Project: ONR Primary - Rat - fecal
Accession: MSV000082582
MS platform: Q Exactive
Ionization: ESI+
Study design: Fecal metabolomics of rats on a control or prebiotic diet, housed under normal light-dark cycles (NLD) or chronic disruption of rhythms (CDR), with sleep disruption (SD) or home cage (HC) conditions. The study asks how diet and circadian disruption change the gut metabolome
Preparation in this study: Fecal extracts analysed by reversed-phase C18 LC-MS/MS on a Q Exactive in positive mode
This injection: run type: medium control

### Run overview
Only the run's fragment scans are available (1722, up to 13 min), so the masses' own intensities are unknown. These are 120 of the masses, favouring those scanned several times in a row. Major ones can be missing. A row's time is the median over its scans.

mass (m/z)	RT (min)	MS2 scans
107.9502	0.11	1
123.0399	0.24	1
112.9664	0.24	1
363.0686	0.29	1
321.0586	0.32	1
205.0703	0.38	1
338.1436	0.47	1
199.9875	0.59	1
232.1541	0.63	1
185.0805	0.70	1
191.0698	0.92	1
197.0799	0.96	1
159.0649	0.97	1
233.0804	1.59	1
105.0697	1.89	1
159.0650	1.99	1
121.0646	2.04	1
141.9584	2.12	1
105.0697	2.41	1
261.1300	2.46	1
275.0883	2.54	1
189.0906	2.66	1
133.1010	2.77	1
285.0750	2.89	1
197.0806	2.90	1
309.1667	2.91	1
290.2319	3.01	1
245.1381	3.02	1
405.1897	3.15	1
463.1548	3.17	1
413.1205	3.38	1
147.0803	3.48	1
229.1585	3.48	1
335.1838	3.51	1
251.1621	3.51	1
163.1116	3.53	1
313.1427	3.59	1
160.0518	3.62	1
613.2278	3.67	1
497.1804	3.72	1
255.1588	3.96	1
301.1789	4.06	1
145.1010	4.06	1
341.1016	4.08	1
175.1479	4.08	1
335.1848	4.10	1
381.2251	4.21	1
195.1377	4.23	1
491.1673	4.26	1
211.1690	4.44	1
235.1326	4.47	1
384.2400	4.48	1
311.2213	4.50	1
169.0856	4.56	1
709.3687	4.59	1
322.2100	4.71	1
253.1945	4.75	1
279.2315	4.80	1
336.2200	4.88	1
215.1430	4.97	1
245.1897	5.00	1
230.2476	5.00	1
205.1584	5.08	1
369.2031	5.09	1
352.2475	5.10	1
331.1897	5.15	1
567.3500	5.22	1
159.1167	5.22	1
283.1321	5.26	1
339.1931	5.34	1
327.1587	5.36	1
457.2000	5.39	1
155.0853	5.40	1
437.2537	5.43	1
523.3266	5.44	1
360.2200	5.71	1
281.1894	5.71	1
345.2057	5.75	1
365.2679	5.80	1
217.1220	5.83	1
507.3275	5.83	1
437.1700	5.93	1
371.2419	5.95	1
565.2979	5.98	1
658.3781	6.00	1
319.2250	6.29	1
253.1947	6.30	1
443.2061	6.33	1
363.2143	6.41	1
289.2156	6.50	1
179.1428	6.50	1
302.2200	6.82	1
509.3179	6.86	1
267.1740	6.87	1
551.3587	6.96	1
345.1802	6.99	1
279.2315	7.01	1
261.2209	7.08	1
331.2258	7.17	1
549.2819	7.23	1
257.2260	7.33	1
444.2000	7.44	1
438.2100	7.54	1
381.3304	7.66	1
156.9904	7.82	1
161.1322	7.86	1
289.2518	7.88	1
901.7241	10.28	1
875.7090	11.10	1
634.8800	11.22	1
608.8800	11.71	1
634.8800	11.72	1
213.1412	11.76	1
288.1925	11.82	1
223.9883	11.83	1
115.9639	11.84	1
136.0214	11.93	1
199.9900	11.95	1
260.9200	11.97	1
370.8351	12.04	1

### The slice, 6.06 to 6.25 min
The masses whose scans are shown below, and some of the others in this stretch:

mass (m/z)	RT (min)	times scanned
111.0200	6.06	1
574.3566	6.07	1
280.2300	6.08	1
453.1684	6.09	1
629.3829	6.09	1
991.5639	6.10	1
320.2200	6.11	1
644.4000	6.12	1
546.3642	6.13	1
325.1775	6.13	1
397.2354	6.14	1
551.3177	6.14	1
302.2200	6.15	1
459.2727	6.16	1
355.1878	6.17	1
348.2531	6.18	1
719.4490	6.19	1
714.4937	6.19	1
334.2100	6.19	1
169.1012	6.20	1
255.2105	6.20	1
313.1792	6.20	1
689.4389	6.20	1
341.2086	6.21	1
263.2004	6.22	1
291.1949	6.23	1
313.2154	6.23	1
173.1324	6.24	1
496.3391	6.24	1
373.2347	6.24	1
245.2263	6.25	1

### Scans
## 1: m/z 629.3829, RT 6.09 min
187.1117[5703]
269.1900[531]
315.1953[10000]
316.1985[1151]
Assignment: Ion formula C40H53O6+; adduct and structure open. Class: Prenol lipids.
Peaks:
- 315.1953 C20H27O3+
- 269.1900 C19H25O+
- 187.1117 C13H15O+

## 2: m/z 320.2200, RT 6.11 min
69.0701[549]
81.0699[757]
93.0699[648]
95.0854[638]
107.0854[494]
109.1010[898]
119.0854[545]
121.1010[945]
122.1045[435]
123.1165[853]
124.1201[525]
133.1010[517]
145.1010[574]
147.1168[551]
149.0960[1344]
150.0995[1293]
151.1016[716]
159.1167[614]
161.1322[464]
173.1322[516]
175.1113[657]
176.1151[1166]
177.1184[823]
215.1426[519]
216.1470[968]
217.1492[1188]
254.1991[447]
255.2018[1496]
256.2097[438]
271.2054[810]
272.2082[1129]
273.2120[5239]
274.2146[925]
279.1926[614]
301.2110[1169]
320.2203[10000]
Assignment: Small ions: 173.1322 C13H17+, 161.1322 C12H17+, 159.1167 C12H15+, 149.0960 C10H13O+, 145.1010 C11H13+, 133.1010 C10H13+, 123.1165 C9H15+, 121.1010 C9H13+, 119.0854 C9H11+, 109.1010 C8H13+, 107.0854 C8H11+, 95.0854 C7H11+, 93.0699 C7H9+, 81.0699 C6H9+, 69.0701 C5H9+.

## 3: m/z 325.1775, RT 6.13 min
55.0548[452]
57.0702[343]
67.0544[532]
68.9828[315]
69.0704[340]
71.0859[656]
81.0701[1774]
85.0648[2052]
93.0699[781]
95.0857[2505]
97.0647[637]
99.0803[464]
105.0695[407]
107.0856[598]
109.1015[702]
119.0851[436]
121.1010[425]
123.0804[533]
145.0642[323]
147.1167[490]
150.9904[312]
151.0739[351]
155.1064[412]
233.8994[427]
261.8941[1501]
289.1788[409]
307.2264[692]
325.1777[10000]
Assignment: Ion formula C19H26NaO3+; adduct and structure open. This ion alone may not settle the call.
Peaks:
- 325.1777 precursor
- 289.1788 C18H25O3+ (CHNa lost)
- 155.1064 C9H15O2+
- 151.0739 C7H12NaO2+
- 147.1167 C11H15+
- 145.0642 C10H9O+
- 123.0804 C8H11O+
- 121.1010 C9H13+
- 119.0851 C9H11+
- 109.1015 C8H13+
- 107.0856 C8H11+
- 105.0695 C8H9+
- 99.0803 C6H11O+
- 97.0647 C6H9O+
- 95.0857 C7H11+
- 93.0699 C7H9+
- 85.0648 C5H9O+
- 81.0701 C6H9+
- 71.0859 C5H11+
- 69.0704 C5H9+
- 67.0544 C5H7+
- 57.0702 C4H9+
- 55.0548 C4H7+

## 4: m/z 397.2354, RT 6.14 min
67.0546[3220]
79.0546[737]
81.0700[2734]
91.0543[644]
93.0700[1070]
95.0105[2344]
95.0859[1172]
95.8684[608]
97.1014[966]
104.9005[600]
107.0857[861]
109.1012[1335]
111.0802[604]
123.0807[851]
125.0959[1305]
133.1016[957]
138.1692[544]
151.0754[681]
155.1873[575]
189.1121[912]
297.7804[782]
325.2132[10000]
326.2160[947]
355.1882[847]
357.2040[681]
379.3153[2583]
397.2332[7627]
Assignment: Small ions: 151.0754 C9H11O2+, 133.1016 C10H13+, 125.0959 C8H13O+, 123.0807 C8H11O+, 111.0802 C7H11O+, 109.1012 C8H13+, 107.0857 C8H11+, 97.1014 C7H13+, 95.0859 C7H11+, 93.0700 C7H9+, 91.0543 C7H7+, 81.0700 C6H9+, 79.0546 C6H7+, 67.0546 C5H7+.

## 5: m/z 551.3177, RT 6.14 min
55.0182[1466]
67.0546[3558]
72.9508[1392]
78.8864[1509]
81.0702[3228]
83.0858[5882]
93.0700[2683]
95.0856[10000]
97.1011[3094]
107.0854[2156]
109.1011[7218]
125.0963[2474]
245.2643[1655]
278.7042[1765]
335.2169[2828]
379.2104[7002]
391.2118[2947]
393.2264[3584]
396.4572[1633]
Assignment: Small ions: 125.0963 C8H13O+, 109.1011 C8H13+, 107.0854 C8H11+, 97.1011 C7H13+, 95.0856 C7H11+, 93.0700 C7H9+, 83.0858 C6H11+, 81.0702 C6H9+, 67.0546 C5H7+, 55.0182 C3H3O+.

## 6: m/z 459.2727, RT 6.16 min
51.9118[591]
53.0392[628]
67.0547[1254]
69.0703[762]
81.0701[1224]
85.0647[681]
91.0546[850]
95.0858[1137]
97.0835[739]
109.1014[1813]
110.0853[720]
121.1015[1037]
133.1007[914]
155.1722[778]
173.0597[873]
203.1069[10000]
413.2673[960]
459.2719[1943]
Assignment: Ion formula probably C27H39O6+.
Peaks:
- 459.2719 precursor
- 413.2673 C26H37O4+ (CH2O2 lost)
- 203.1069 C13H15O2+
- 173.0597 C11H9O2+
- 133.1007 C10H13+
- 121.1015 C9H13+
- 109.1014 C8H13+
- 95.0858 C7H11+
- 91.0546 C7H7+
- 85.0647 C5H9O+
- 81.0701 C6H9+
- 69.0703 C5H9+
- 67.0547 C5H7+
- 53.0392 C4H5+

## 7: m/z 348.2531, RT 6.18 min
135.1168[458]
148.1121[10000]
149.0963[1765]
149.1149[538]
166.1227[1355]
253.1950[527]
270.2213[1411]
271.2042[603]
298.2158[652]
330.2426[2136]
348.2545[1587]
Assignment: Ion formula C21H34NO3+; adduct and structure open.
Peaks:
- 348.2545 precursor
- 330.2426 C21H32NO2+ (H2O lost)
- 298.2158 C20H28NO+
- 270.2213 C19H28N+ (C2H6O3 lost)
- 253.1950 C19H25+
- 166.1227 C10H16NO+
- 149.0963 C10H13O+
- 148.1121 C10H14N+
- 135.1168 C10H15+

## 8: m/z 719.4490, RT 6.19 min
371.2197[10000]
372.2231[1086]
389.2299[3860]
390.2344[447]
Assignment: Ion formula probably C42H64NaO8+.
Peaks:
- 389.2299 C21H34NaO5+
- 371.2197 C21H32NaO4+

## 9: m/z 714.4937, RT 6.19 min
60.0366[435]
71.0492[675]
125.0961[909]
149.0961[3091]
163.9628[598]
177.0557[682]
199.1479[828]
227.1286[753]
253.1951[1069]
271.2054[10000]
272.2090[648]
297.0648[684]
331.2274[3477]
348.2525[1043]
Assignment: Ion formula probably C42H68NO8+. This ion alone may not settle the call.
Peaks:
- 348.2525 C21H34NO3+
- 331.2274 C21H31O3+
- 271.2054 C19H27O+
- 253.1951 C19H25+
- 227.1286 C12H19O4+
- 199.1479 C15H19+
- 149.0961 C10H13O+
- 125.0961 C8H13O+
- 71.0492 C4H7O+

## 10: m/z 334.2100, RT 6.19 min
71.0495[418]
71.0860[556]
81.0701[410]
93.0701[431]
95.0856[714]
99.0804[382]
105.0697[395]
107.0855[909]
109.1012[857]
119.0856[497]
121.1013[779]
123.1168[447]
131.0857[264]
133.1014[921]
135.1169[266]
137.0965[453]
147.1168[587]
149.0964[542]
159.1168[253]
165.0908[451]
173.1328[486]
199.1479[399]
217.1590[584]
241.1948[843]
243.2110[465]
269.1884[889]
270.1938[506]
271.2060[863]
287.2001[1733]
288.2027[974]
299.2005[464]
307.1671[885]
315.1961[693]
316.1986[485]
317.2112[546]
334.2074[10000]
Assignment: Losses from the precursor: CH2O2 + H2O to 270.1938. Small ions: 149.0964 C10H13O+, 147.1168 C11H15+, 137.0965 C9H13O+, 135.1169 C10H15+, 133.1014 C10H13+, 131.0857 C10H11+, 123.1168 C9H15+, 121.1013 C9H13+, 119.0856 C9H11+, 109.1012 C8H13+, 107.0855 C8H11+, 105.0697 C8H9+, 99.0804 C6H11O+, 95.0856 C7H11+, 93.0701 C7H9+, 81.0701 C6H9+, 71.0860 C5H11+, 71.0495 C4H7O+.

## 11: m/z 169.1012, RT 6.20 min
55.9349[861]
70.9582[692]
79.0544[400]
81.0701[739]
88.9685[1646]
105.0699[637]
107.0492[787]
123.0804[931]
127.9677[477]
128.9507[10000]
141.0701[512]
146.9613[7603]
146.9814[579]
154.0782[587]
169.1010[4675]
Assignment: Ion formula probably C13H13+. May be an in-source fragment. Much of the strong signal is not assigned to this ion.

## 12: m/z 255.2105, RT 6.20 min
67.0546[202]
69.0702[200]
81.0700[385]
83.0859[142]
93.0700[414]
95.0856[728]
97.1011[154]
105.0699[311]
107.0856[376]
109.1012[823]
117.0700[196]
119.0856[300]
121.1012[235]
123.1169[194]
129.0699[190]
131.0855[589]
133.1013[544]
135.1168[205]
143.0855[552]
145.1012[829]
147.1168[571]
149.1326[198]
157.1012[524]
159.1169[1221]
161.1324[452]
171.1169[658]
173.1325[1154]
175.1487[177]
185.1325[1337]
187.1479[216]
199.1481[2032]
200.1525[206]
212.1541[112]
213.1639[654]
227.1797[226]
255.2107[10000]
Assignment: Ion formula C19H27+; adduct and structure open.
Peaks:
- 255.2107 precursor
- 227.1797 C17H23+ (C2H4 lost)
- 213.1639 C16H21+ (C3H6 lost)
- 199.1481 C15H19+ (C4H8 lost)
- 187.1479 C14H19+ (C5H8 lost)
- 185.1325 C14H17+ (C5H10 lost)
- 175.1487 C13H19+ (C6H8 lost)
- 173.1325 C13H17+ (C6H10 lost)
- 171.1169 C13H15+ (C6H12 lost)
- 161.1324 C12H17+ (C7H10 lost)
- 159.1169 C12H15+ (C7H12 lost)
- 157.1012 C12H13+ (C7H14 lost)
- 149.1326 C11H17+
- 147.1168 C11H15+
- 145.1012 C11H13+
- 143.0855 C11H11+
- 135.1168 C10H15+
- 133.1013 C10H13+
- 131.0855 C10H11+
- 129.0699 C10H9+
- 123.1169 C9H15+
- 121.1012 C9H13+
- 119.0856 C9H11+
- 117.0700 C9H9+
- 109.1012 C8H13+
- 107.0856 C8H11+
- 105.0699 C8H9+
- 97.1011 C7H13+
- 95.0856 C7H11+
- 93.0700 C7H9+
- 83.0859 C6H11+
- 81.0700 C6H9+
- 69.0702 C5H9+
- 67.0546 C5H7+

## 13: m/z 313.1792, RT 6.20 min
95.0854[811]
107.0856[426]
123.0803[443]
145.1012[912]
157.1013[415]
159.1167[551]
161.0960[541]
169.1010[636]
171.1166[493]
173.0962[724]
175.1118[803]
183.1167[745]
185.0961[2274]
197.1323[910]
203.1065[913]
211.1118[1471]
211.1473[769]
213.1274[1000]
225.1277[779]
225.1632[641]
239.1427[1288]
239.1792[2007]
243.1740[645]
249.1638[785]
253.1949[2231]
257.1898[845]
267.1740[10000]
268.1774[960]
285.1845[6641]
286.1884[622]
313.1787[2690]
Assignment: Ion formula C20H25O3+; adduct and structure open.
Peaks:
- 313.1787 precursor
- 285.1845 C19H25O2+ (CO lost)
- 267.1740 C19H23O+ (CH2O2 lost)
- 257.1898 C18H25O+ (C2O2 lost)
- 249.1638 C19H21+ (CH2O2 + H2O lost)
- 243.1740 C17H23O+ (C3H2O2 lost)
- 239.1792 C18H23+ (C2H2O3 lost)
- 239.1427 C17H19O+ (C3H6O2 lost)
- 225.1632 C17H21+ (C3H4O3 lost)
- 225.1277 C16H17O+ (C4H8O2 lost)
- 213.1274 C15H17O+
- 211.1473 C16H19+
- 211.1118 C15H15O+
- 203.1065 C13H15O2+
- 197.1323 C15H17+
- 185.0961 C13H13O+
- 183.1167 C14H15+
- 175.1118 C12H15O+
- 173.0962 C12H13O+
- 171.1166 C13H15+
- 169.1010 C13H13+
- 161.0960 C11H13O+
- 159.1167 C12H15+
- 157.1013 C12H13+
- 145.1012 C11H13+
- 123.0803 C8H11O+
- 107.0856 C8H11+
- 95.0854 C7H11+

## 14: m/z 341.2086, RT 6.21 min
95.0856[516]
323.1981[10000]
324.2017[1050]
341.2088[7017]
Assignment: Ion C20H30NaO3+, likely [M+Na]+ of C20H30O3; structure open.
Structure candidates for C20H30O3 [M+Na]+, most likely first:
- 12-Hydroxyabietic acid, CC(C)C1=CC2=CCC3C(C)(C(=O)O)CCCC3(C)C2CC1O: 6%
- (Ent-7alpha)-7-Hydroxy-8(14),15-pimaradien-19-oic acid, C=CC1(C)C=C2C(O)CC3C(C)(C(=O)O)CCCC3(C)C2CC1: 6%
- something else: 88%
Peaks:
- 341.2088 precursor
- 323.1981 C20H28NaO2+ (H2O lost)
- 95.0856 C7H11+

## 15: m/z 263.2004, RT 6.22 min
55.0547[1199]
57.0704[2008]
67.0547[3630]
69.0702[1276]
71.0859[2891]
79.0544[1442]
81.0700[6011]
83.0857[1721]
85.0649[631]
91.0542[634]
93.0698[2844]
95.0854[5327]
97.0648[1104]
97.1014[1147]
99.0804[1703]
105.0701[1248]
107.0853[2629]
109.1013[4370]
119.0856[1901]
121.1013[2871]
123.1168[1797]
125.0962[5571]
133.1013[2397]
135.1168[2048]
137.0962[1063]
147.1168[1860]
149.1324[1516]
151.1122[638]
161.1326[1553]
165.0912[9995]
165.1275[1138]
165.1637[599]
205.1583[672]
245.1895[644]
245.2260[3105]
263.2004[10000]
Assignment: Ion formula C17H27O2+; adduct and structure open.
Peaks:
- 263.2004 precursor
- 245.1895 C17H25O+ (H2O lost)
- 205.1583 C14H21O+ (C3H6O lost)
- 165.1637 C12H21+ (C5H6O2 lost)
- 165.1275 C11H17O+ (C6H10O lost)
- 165.0912 C10H13O2+ (C7H14 lost)
- 161.1326 C12H17+
- 151.1122 C10H15O+
- 149.1324 C11H17+
- 147.1168 C11H15+
- 137.0962 C9H13O+
- 135.1168 C10H15+
- 133.1013 C10H13+
- 125.0962 C8H13O+
- 123.1168 C9H15+
- 121.1013 C9H13+
- 119.0856 C9H11+
- 109.1013 C8H13+
- 107.0853 C8H11+
- 105.0701 C8H9+
- 99.0804 C6H11O+
- 97.1014 C7H13+
- 97.0648 C6H9O+
- 95.0854 C7H11+
- 93.0698 C7H9+
- 91.0542 C7H7+
- 85.0649 C5H9O+
- 83.0857 C6H11+
- 81.0700 C6H9+
- 79.0544 C6H7+
- 71.0859 C5H11+
- 69.0702 C5H9+
- 67.0547 C5H7+
- 57.0704 C4H9+
- 55.0547 C4H7+

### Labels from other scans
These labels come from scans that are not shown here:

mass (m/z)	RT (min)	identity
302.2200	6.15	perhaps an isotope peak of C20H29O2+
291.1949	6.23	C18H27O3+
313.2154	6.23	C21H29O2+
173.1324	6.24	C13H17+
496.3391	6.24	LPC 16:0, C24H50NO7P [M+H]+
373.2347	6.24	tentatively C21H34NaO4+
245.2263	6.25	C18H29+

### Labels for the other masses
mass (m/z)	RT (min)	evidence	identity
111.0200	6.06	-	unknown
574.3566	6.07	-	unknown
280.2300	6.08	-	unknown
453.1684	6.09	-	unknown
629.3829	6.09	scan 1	C40H53O6+
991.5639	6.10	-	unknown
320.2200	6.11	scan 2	unknown
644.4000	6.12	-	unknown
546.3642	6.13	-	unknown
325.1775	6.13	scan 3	probably C19H26NaO3+
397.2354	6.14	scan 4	unknown
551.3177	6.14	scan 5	unknown
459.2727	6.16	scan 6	tentatively C27H39O6+
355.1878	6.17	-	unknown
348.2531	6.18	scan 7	C21H34NO3+
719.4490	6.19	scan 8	tentatively C42H64NaO8+
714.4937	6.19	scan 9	tentatively C42H68NO8+
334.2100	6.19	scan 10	unknown
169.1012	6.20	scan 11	tentatively C13H13+ (the spectrum may be mixed)
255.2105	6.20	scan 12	C19H27+
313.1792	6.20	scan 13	C20H25O3+
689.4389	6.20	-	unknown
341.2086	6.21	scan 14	probably C20H30O3 [M+Na]+
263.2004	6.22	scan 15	C17H27O2+